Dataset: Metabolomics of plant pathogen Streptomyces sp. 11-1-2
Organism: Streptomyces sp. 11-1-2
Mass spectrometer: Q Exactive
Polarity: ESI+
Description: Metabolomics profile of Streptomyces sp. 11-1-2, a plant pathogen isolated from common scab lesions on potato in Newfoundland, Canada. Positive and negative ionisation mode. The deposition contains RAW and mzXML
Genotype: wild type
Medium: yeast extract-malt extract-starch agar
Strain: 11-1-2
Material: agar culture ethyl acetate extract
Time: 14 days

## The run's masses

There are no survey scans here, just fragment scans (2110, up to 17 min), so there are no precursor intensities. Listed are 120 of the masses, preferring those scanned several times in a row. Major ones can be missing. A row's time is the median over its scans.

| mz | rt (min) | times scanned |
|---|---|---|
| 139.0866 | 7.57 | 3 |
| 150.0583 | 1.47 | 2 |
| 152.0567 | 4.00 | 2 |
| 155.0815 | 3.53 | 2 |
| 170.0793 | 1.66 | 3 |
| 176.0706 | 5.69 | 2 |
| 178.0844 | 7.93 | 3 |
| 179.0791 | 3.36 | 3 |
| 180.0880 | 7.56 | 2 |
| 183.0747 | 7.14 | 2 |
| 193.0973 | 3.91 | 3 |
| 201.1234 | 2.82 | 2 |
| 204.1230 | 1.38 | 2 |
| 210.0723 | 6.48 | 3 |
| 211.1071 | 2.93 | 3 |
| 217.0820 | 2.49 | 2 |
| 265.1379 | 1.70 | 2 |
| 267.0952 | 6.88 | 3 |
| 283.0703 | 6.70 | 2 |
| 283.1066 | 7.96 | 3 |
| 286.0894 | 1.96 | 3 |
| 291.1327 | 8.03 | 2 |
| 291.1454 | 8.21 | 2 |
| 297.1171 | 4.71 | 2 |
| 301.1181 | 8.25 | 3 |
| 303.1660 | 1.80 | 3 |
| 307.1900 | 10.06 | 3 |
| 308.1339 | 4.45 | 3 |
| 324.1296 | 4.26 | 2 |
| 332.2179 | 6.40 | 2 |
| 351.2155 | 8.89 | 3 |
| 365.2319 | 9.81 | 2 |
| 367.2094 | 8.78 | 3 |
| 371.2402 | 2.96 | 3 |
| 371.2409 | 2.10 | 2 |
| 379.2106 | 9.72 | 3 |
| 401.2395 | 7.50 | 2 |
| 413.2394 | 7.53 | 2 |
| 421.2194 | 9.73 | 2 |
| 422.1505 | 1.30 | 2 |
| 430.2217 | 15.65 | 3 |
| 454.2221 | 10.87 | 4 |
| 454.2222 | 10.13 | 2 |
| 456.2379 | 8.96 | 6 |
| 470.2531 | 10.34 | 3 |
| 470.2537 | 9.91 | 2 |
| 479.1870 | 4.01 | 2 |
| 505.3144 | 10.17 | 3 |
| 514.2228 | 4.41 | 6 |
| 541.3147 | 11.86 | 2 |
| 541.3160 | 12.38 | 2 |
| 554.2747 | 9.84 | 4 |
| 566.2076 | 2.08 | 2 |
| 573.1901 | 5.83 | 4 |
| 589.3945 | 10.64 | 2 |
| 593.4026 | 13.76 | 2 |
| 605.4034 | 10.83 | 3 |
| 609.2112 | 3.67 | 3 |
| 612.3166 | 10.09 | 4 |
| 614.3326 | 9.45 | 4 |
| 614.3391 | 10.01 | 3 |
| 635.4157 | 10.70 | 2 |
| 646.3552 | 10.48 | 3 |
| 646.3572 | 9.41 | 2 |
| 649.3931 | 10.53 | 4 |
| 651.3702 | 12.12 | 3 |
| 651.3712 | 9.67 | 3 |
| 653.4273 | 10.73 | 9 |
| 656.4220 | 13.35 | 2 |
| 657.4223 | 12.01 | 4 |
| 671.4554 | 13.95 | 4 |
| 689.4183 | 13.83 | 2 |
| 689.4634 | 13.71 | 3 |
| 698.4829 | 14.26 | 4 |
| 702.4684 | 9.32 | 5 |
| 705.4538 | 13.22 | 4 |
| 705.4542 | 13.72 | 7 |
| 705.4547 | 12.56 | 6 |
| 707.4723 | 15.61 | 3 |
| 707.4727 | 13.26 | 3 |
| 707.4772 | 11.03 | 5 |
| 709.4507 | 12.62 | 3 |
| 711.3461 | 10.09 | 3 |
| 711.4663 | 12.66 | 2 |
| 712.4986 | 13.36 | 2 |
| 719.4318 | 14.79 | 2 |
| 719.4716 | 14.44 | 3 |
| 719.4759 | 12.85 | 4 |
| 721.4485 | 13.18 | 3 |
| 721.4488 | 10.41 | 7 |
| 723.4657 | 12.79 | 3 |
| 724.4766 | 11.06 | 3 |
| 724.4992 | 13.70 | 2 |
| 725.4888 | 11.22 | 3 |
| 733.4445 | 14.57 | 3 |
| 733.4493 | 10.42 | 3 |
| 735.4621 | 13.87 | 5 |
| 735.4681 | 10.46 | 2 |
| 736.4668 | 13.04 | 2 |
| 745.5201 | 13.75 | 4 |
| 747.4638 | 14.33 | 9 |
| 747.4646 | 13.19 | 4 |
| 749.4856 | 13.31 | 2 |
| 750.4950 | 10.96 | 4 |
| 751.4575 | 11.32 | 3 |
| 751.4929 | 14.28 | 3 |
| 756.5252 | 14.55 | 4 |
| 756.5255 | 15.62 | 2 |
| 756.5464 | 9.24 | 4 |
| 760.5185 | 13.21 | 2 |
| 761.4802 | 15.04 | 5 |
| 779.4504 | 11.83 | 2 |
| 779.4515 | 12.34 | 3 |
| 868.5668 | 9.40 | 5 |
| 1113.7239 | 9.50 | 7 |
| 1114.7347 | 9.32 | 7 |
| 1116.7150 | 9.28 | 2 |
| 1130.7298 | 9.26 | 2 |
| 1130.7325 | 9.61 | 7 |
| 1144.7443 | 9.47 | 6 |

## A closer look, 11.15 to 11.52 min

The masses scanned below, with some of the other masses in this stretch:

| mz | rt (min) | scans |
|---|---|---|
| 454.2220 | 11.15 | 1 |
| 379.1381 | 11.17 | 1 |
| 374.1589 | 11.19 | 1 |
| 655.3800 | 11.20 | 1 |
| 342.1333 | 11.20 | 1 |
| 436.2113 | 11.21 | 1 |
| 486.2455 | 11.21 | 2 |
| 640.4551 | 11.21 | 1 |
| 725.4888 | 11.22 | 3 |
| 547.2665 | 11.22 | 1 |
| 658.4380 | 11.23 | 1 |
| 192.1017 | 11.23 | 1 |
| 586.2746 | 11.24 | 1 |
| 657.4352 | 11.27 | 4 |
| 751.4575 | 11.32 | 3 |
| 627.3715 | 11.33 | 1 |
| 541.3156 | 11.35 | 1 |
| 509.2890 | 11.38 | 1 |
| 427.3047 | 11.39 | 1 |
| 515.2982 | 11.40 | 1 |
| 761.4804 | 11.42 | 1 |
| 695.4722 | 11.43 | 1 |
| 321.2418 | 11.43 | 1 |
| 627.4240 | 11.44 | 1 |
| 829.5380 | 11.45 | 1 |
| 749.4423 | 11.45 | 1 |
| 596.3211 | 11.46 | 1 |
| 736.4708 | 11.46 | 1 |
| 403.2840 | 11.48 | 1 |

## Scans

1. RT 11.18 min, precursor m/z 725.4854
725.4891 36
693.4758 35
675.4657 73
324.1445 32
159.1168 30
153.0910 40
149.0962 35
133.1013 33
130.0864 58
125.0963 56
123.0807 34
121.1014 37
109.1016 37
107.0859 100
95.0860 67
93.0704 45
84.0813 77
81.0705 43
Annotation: Fragments with one fitting formula: 159.1168 C12H15+, 149.0962 C10H13O+, 133.1013 C10H13+, 130.0864 C6H12NO2+, 125.0963 C8H13O+, 123.0807 C8H11O+, 121.1014 C9H13+, 109.1016 C8H13+, 107.0859 C8H11+, 95.0860 C7H11+, 93.0704 C7H9+, 84.0813 C5H10N+, 81.0705 C6H9+. Possible markers: 84.0813 (lysine or pipecolate immonium).

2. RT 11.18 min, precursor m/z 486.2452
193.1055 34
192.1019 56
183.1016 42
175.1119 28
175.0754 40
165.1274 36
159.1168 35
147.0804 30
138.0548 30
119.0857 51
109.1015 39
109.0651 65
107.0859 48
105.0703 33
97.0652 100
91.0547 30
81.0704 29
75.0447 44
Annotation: Fragments with one fitting formula: 165.1274 C11H17O+, 159.1168 C12H15+, 147.0804 C10H11O+, 138.0548 C7H8NO2+, 119.0857 C9H11+, 109.1015 C8H13+, 109.0651 C7H9O+, 107.0859 C8H11+, 105.0703 C8H9+, 97.0652 C6H9O+, 91.0547 C7H7+, 81.0704 C6H9+. Possible markers: 91.0547 (benzyl or tropylium).

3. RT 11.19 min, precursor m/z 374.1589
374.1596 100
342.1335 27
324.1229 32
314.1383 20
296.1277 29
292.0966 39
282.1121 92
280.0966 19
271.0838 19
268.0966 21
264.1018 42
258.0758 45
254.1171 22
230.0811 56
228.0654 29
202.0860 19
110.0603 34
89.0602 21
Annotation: C20H24NO6+; most likely C20H23NO6 as [M+H]+. No structure assigned.
Peak assignments:
  89.0602 C4H9O2+
  110.0603 C6H8NO+
  202.0860 C12H12NO2+
  228.0654 C13H10NO3+
  230.0811 C13H12NO3+
  254.1171 C16H16NO2+
  258.0758 C14H12NO4+
  264.1018 C17H14NO2+
  268.0966 C16H14NO3+
  271.0838 C15H13NO4+•
  280.0966 C17H14NO3+
  282.1121 C17H16NO3+
  292.0966 C18H14NO3+
  296.1277 C18H18NO3+
  314.1383 C18H20NO4+
  324.1229 C19H18NO4+
  342.1335 C19H20NO5+
  374.1596 C20H24NO6+ (precursor)

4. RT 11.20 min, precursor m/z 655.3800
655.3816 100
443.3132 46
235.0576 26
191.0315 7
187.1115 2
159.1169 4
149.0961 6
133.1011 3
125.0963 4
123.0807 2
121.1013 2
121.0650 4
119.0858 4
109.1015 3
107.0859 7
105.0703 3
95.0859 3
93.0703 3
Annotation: Fragments with one fitting formula: 159.1169 C12H15+, 149.0961 C10H13O+, 133.1011 C10H13+, 125.0963 C8H13O+, 123.0807 C8H11O+, 121.1013 C9H13+, 121.0650 C8H9O+, 119.0858 C9H11+, 109.1015 C8H13+, 107.0859 C8H11+, 105.0703 C8H9+, 95.0859 C7H11+, 93.0703 C7H9+. Candidate ion formulas, none certain: C36H56NaO9+, score 0.11.

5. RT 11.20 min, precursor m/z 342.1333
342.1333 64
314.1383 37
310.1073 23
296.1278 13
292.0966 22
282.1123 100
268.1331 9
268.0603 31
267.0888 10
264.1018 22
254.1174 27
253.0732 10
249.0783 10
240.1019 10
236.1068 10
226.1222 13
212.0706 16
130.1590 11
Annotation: Tentative composition C19H20NO5+.
Peak assignments:
  212.0706 C13H10NO2+
  226.1222 C15H16NO+
  236.1068 C16H14NO+
  240.1019 C15H14NO2+
  253.0732 C15H11NO3+•
  254.1174 C16H16NO2+
  264.1018 C17H14NO2+
  268.0603 C15H10NO4+
  268.1331 C17H18NO2+
  282.1123 C17H16NO3+
  292.0966 C18H14NO3+
  296.1278 C18H18NO3+
  310.1073 C18H16NO4+
  314.1383 C18H20NO4+
  342.1333 C19H20NO5+ (precursor)

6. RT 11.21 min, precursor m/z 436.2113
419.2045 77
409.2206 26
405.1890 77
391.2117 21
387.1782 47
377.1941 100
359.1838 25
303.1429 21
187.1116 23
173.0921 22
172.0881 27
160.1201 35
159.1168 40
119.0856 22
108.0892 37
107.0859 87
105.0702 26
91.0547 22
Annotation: Fragments with one fitting formula: 173.0921 C7H13N2O3+, 159.1168 C12H15+, 119.0856 C9H11+, 107.0859 C8H11+, 105.0702 C8H9+, 91.0547 C7H7+. Possible markers: 91.0547 (benzyl or tropylium).

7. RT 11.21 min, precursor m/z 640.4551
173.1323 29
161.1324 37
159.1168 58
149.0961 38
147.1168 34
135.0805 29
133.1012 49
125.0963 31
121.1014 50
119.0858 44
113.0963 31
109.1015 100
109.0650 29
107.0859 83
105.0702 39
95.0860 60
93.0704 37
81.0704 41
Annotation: Level 4: C39H61NO6 | [M+H]+.
Peak assignments:
  81.0704 C6H9+
  93.0704 C7H9+
  95.0860 C7H11+
  105.0702 C8H9+
  107.0859 C8H11+
  109.0650 C7H9O+
  109.1015 C8H13+
  113.0963 C7H13O+
  119.0858 C9H11+
  121.1014 C9H13+
  125.0963 C8H13O+
  133.1012 C10H13+
  135.0805 C9H11O+
  147.1168 C11H15+
  149.0961 C10H13O+
  159.1168 C12H15+
  161.1324 C12H17+
  173.1323 C13H17+

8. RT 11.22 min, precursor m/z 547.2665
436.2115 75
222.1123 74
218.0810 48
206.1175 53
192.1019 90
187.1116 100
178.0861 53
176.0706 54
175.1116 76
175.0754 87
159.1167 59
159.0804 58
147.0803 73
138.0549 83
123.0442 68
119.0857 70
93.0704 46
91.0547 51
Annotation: Tentative composition C28H39N2O9+. Another ion of the same compound would help confirm this.
Peak assignments:
  91.0547 C7H7+
  93.0704 C7H9+
  119.0857 C9H11+
  123.0442 C7H7O2+
  138.0549 C7H8NO2+
  147.0803 C10H11O+
  159.0804 C11H11O+
  159.1167 C12H15+
  175.0754 C11H11O2+
  175.1116 C12H15O+
  176.0706 C10H10NO2+
  178.0861 C10H12NO2+
  187.1116 C13H15O+
  192.1019 C11H14NO2+
  206.1175 C12H16NO2+
  218.0810 C12H12NO3+
  222.1123 C12H16NO3+
  436.2115 C26H30NO5+

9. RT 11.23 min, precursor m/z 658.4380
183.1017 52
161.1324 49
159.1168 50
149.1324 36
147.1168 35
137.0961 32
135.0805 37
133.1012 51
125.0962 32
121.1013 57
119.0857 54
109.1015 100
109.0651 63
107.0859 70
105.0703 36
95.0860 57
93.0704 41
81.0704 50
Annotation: Fragments with one fitting formula: 161.1324 C12H17+, 159.1168 C12H15+, 149.1324 C11H17+, 147.1168 C11H15+, 137.0961 C9H13O+, 135.0805 C9H11O+, 133.1012 C10H13+, 125.0962 C8H13O+, 121.1013 C9H13+, 119.0857 C9H11+, 109.1015 C8H13+, 109.0651 C7H9O+, 107.0859 C8H11+, 105.0703 C8H9+, 95.0860 C7H11+, 93.0704 C7H9+, 81.0704 C6H9+. Candidate ion formulas, none certain: C31H64NO13+, score 0.49.

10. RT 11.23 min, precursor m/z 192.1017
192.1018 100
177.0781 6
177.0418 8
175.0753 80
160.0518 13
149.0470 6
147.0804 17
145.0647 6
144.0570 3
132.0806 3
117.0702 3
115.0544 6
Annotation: Composition C11H14NO2+; not identified further.
Peak assignments:
  115.0544 C9H7+
  132.0806 C9H10N+
  145.0647 C10H9O+
  147.0804 C10H11O+
  160.0518 C10H8O2+•
  175.0753 C11H11O2+
  192.1018 C11H14NO2+ (precursor)

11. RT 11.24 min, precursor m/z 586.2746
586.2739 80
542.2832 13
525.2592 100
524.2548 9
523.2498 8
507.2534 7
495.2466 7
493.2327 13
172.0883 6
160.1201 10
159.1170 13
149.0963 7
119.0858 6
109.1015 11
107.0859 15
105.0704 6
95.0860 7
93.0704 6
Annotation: Precursor ion composition C28H41N3NaO9+; no structure assigned.
Peak assignments:
  93.0704 C7H9+
  95.0860 C7H11+
  105.0704 C8H9+
  107.0859 C8H11+
  109.1015 C8H13+
  119.0858 C9H11+
  149.0963 C10H13O+
  159.1170 C12H15+
  495.2466 C26H36N2NaO6+
  525.2592 C27H38N2NaO7+
  542.2832 C27H41N3NaO7+
  586.2739 C28H41N3NaO9+ (precursor)

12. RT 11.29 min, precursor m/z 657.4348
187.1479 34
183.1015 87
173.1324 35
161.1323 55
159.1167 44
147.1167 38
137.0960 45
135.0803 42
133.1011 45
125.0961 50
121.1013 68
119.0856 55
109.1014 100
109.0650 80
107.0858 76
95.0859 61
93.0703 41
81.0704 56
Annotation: Tentative composition C39H61O8+. This scan alone may not settle the call.
Peak assignments:
  81.0704 C6H9+
  93.0703 C7H9+
  95.0859 C7H11+
  107.0858 C8H11+
  109.0650 C7H9O+
  109.1014 C8H13+
  119.0856 C9H11+
  121.1013 C9H13+
  125.0961 C8H13O+
  133.1011 C10H13+
  135.0803 C9H11O+
  137.0960 C9H13O+
  147.1167 C11H15+
  159.1167 C12H15+
  161.1323 C12H17+
  173.1324 C13H17+
  183.1015 C10H15O3+
  187.1479 C14H19+
Ranked candidates for C39H60O8 [M+H]+:
  C=CC=CCCC1OC2CCC3(C)OC4C(O)CC5(C)OC(CCC=C(C)C(C)=CC=O)C(C)CC5OC4CC3OC2CCC1(C)O, p=18%
  C=CC=CCCC1CC(C)(O)CC2OC3CC4OC5CC(C)C(CCC=C(C)C(C)=CC=O)OC5(C)CC(O)C4OC3(C)CCC2O1, p=7%
  other, p=75%

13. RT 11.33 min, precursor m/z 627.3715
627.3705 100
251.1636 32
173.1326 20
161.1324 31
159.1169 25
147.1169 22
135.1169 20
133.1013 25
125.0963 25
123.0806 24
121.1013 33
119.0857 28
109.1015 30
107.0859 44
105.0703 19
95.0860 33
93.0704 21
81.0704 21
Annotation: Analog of 3-O-beta-D-Glucopyranosylplatycodigenin (CC1(C)CCC2(C(=O)O)C(O)CC3(C)C(=CCC4C5(C)CC(O)C(OC6OC(CO)C(O)C(O)C6O)C(CO)(CO)C5CCC43C)C2C1); mass difference -56.0262, -C3H4O. Likely C33H54O11, observed as [M+H]+. The link is tentative.
Peak assignments:
  81.0704 C6H9+
  93.0704 C7H9+
  95.0860 C7H11+
  105.0703 C8H9+
  107.0859 C8H11+
  109.1015 C8H13+
  119.0857 C9H11+
  121.1013 C9H13+
  123.0806 C8H11O+
  133.1013 C10H13+
  135.1169 C10H15+
  147.1169 C11H15+
  159.1169 C12H15+
  161.1324 C12H17+
  173.1326 C13H17+
  627.3705 C33H55O11+ (precursor)

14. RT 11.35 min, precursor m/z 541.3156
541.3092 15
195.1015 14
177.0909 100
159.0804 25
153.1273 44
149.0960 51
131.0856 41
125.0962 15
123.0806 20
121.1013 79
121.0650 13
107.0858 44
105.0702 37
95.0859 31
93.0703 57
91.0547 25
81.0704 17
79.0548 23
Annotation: Tentative composition C32H45O7+.
Peak assignments:
  79.0548 C6H7+
  81.0704 C6H9+
  91.0547 C7H7+
  93.0703 C7H9+
  95.0859 C7H11+
  105.0702 C8H9+
  107.0858 C8H11+
  121.0650 C8H9O+
  121.1013 C9H13+
  123.0806 C8H11O+
  125.0962 C8H13O+
  131.0856 C10H11+
  149.0960 C10H13O+
  153.1273 C10H17O+
  159.0804 C11H11O+
  177.0909 C11H13O2+
  195.1015 C11H15O3+

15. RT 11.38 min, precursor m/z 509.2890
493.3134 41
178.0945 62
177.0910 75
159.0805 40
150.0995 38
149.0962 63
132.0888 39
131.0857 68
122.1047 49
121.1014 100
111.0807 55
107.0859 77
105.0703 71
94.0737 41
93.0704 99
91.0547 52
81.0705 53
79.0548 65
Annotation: Fragments with one fitting formula: 149.0962 C10H13O+, 131.0857 C10H11+, 121.1014 C9H13+, 111.0807 C7H11O+, 107.0859 C8H11+, 105.0703 C8H9+, 93.0704 C7H9+, 91.0547 C7H7+. Possible markers: 91.0547 (benzyl or tropylium). Candidate ion formulas, none certain: C31H41O6+, score 0.36.

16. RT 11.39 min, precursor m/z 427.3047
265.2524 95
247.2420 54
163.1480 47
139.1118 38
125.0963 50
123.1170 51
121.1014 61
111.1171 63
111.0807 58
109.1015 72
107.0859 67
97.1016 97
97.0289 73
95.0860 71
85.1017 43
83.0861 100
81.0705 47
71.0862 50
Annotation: Tentative composition C24H43O6+.
Peak assignments:
  71.0862 C5H11+
  81.0705 C6H9+
  83.0861 C6H11+
  85.1017 C6H13+
  95.0860 C7H11+
  97.0289 C5H5O2+
  97.1016 C7H13+
  107.0859 C8H11+
  109.1015 C8H13+
  111.0807 C7H11O+
  111.1171 C8H15+
  121.1014 C9H13+
  123.1170 C9H15+
  125.0963 C8H13O+
  139.1118 C9H15O+
  163.1480 C12H19+
  247.2420 C18H31+
  265.2524 C18H33O+

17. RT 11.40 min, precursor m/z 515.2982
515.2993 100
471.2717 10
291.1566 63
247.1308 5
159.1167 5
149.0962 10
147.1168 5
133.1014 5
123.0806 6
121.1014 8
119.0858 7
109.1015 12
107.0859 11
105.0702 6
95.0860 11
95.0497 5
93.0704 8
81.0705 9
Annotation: Fragments with one fitting formula: 159.1167 C12H15+, 149.0962 C10H13O+, 147.1168 C11H15+, 133.1014 C10H13+, 123.0806 C8H11O+, 121.1014 C9H13+, 119.0858 C9H11+, 109.1015 C8H13+, 107.0859 C8H11+, 105.0702 C8H9+, 95.0860 C7H11+, 95.0497 C6H7O+, 93.0704 C7H9+. Candidate ion formulas, none certain: C28H44NaO7+, score 0.19. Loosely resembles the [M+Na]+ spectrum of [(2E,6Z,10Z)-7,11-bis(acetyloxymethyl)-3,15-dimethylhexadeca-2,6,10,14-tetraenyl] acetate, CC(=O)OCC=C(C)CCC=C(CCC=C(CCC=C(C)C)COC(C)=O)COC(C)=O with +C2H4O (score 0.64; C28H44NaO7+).

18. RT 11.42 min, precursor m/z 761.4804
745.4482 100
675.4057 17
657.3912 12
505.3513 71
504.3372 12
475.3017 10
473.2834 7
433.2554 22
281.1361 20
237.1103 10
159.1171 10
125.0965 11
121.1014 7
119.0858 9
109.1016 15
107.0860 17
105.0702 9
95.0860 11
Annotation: Fragments with one fitting formula: 159.1171 C12H15+, 125.0965 C8H13O+, 121.1014 C9H13+, 119.0858 C9H11+, 109.1016 C8H13+, 107.0860 C8H11+, 105.0702 C8H9+, 95.0860 C7H11+.

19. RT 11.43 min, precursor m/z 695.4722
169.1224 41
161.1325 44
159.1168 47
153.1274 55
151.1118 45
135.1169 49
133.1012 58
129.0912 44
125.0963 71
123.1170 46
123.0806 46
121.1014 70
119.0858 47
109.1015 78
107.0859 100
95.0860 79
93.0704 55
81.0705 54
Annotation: Tentative composition C39H67O10+.
Peak assignments:
  81.0705 C6H9+
  93.0704 C7H9+
  95.0860 C7H11+
  107.0859 C8H11+
  109.1015 C8H13+
  119.0858 C9H11+
  121.1014 C9H13+
  123.0806 C8H11O+
  123.1170 C9H15+
  125.0963 C8H13O+
  129.0912 C7H13O2+
  133.1012 C10H13+
  135.1169 C10H15+
  151.1118 C10H15O+
  153.1274 C10H17O+
  159.1168 C12H15+
  161.1325 C12H17+
  169.1224 C10H17O2+
Ranked candidates for C39H66O10 [M+H]+:
  CC1CC(C)C(O)(CO)OC1C1CC(C)C(C2(C)CCC(C3(C)CC(C)C4(OC(CC5CCC(C)C(C(C)C(=O)O)O5)CCC4C)O3)O2)O1, p=5%
  COC1CC(CC2CCC(C)C(C(C)C(=O)O)O2)OC2(OC(C)(C3CCC(C)(C4OC(C5OC(O)C(C)CC5C)CC4C)O3)CC2C)C1C, p=5%
  CC(=CC(C)C(=O)O)CCC(O)CC1CC(O)C(C)C2(O1)OC(C)(C1CCC(C)(C3OC(C4OC(CO)C(C)CC4C)CC3C)O1)CC2C, p=4%
  other, p=86%

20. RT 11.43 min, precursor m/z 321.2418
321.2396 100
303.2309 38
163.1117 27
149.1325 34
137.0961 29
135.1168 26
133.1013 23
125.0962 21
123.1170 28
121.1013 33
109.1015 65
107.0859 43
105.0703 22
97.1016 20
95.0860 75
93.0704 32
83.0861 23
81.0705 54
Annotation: Losses from the precursor: H2O to 303.2309. Fragments with one fitting formula: 163.1117 C11H15O+, 149.1325 C11H17+, 137.0961 C9H13O+, 135.1168 C10H15+, 133.1013 C10H13+, 125.0962 C8H13O+, 123.1170 C9H15+, 121.1013 C9H13+, 109.1015 C8H13+, 107.0859 C8H11+, 105.0703 C8H9+, 97.1016 C7H13+, 95.0860 C7H11+, 93.0704 C7H9+, 83.0861 C6H11+, 81.0705 C6H9+.

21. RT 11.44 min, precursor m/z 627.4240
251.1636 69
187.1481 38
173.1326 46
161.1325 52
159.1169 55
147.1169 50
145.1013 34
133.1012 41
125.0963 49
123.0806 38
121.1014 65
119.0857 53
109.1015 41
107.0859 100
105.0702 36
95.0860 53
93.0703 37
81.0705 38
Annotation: Fragments with one fitting formula: 173.1326 C13H17+, 161.1325 C12H17+, 159.1169 C12H15+, 147.1169 C11H15+, 145.1013 C11H13+, 133.1012 C10H13+, 125.0963 C8H13O+, 123.0806 C8H11O+, 121.1014 C9H13+, 119.0857 C9H11+, 109.1015 C8H13+, 107.0859 C8H11+, 105.0702 C8H9+, 95.0860 C7H11+, 93.0703 C7H9+.

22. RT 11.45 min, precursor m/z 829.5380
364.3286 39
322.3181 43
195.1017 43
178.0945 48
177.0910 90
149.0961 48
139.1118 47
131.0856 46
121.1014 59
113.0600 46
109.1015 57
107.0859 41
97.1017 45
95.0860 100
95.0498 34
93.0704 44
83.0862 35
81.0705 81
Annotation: Fragments with one fitting formula: 149.0961 C10H13O+, 139.1118 C9H15O+, 131.0856 C10H11+, 121.1014 C9H13+, 113.0600 C6H9O2+, 109.1015 C8H13+, 107.0859 C8H11+, 97.1017 C7H13+, 95.0860 C7H11+, 95.0498 C6H7O+, 93.0704 C7H9+.

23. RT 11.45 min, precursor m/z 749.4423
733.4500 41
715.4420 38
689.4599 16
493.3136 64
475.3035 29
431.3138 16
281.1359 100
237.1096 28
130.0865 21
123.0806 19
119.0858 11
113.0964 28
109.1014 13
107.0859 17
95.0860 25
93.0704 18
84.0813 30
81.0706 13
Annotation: Fragments with one fitting formula: 130.0865 C6H12NO2+, 123.0806 C8H11O+, 119.0858 C9H11+, 113.0964 C7H13O+, 109.1014 C8H13+, 107.0859 C8H11+, 95.0860 C7H11+, 93.0704 C7H9+, 84.0813 C5H10N+. Possible markers: 84.0813 (lysine or pipecolate immonium).

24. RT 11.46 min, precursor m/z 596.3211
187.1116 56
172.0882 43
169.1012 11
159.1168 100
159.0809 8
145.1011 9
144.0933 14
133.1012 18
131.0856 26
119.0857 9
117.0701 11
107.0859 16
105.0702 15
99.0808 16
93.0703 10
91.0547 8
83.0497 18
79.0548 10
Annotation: Candidate ion formulas, none certain: C34H46NO8+, score 0.67. If right, neutral C34H45NO8, [M+H]+. Under C34H46NO8+: assigned product ions: 187.1116 C13H15O+, 169.1012 C13H13+, 159.1168 C12H15+, 159.0809 C11H11O+, 145.1011 C11H13+, 133.1012 C10H13+, 131.0856 C10H11+, 119.0857 C9H11+, 117.0701 C9H9+, 107.0859 C8H11+, 105.0702 C8H9+, 99.0808 C6H11O+, 93.0703 C7H9+, 91.0547 C7H7+, 83.0497 C5H7O+, 79.0548 C6H7+.

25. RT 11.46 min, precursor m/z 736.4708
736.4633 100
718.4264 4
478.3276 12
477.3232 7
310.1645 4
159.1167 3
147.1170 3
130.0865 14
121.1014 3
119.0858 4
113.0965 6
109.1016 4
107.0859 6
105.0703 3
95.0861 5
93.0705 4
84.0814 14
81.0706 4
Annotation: Fragments with one fitting formula: 159.1167 C12H15+, 147.1170 C11H15+, 130.0865 C6H12NO2+, 121.1014 C9H13+, 119.0858 C9H11+, 113.0965 C7H13O+, 109.1016 C8H13+, 107.0859 C8H11+, 105.0703 C8H9+, 95.0861 C7H11+, 93.0705 C7H9+, 84.0814 C5H10N+. Possible markers: 84.0814 (lysine or pipecolate immonium).

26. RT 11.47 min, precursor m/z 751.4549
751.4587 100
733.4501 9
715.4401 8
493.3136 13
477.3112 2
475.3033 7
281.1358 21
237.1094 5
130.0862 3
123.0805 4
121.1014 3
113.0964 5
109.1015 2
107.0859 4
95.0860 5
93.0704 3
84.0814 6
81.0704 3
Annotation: Fragments with one fitting formula: 130.0862 C6H12NO2+, 123.0805 C8H11O+, 121.1014 C9H13+, 113.0964 C7H13O+, 109.1015 C8H13+, 107.0859 C8H11+, 95.0860 C7H11+, 93.0704 C7H9+, 84.0814 C5H10N+, 81.0704 C6H9+. Possible markers: 84.0814 (lysine or pipecolate immonium).

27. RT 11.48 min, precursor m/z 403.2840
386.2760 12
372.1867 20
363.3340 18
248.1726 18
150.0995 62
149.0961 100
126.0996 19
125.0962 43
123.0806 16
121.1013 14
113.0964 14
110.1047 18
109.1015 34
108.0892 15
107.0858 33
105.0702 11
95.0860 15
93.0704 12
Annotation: Tentative composition C25H39O4+.
Peak assignments:
  93.0704 C7H9+
  95.0860 C7H11+
  105.0702 C8H9+
  107.0858 C8H11+
  109.1015 C8H13+
  113.0964 C7H13O+
  121.1013 C9H13+
  123.0806 C8H11O+
  125.0962 C8H13O+
  149.0961 C10H13O+

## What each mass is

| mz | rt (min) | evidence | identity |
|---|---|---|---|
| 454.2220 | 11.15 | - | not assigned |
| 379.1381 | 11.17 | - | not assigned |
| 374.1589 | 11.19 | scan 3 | probably C20H23NO6 [M+H]+ |
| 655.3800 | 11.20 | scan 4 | not assigned |
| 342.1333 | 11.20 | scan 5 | tentatively C19H20NO5+ |
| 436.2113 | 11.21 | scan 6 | not assigned |
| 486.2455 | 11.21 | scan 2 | not assigned |
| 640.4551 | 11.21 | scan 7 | probably C39H61NO6 [M+H]+ |
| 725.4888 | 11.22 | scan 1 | not assigned |
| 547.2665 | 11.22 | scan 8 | tentatively C28H39N2O9+ |
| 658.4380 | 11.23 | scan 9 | not assigned |
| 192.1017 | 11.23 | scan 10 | C11H14NO2+ |
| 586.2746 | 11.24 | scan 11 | C28H41N3NaO9+ |
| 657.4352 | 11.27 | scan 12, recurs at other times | tentatively C39H61O8+ (perhaps background, or a peak's tail) |
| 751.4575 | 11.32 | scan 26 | not assigned |
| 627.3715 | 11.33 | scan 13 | probably C33H54O11 [M+H]+ |
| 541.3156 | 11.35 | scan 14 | tentatively C32H45O7+ |
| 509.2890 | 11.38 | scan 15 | not assigned |
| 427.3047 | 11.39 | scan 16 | tentatively C24H43O6+ |
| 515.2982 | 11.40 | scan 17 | not assigned |
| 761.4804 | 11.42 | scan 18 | not assigned |
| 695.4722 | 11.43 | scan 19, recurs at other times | tentatively C39H67O10+ (perhaps background, or a peak's tail) |
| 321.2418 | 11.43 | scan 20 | not assigned |
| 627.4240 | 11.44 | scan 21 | not assigned |
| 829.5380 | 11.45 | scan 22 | not assigned |
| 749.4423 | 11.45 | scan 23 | not assigned |
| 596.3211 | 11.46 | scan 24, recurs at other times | not assigned (perhaps background, or a peak's tail) |
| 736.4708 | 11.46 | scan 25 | not assigned |
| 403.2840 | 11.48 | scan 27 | tentatively C25H39O4+ |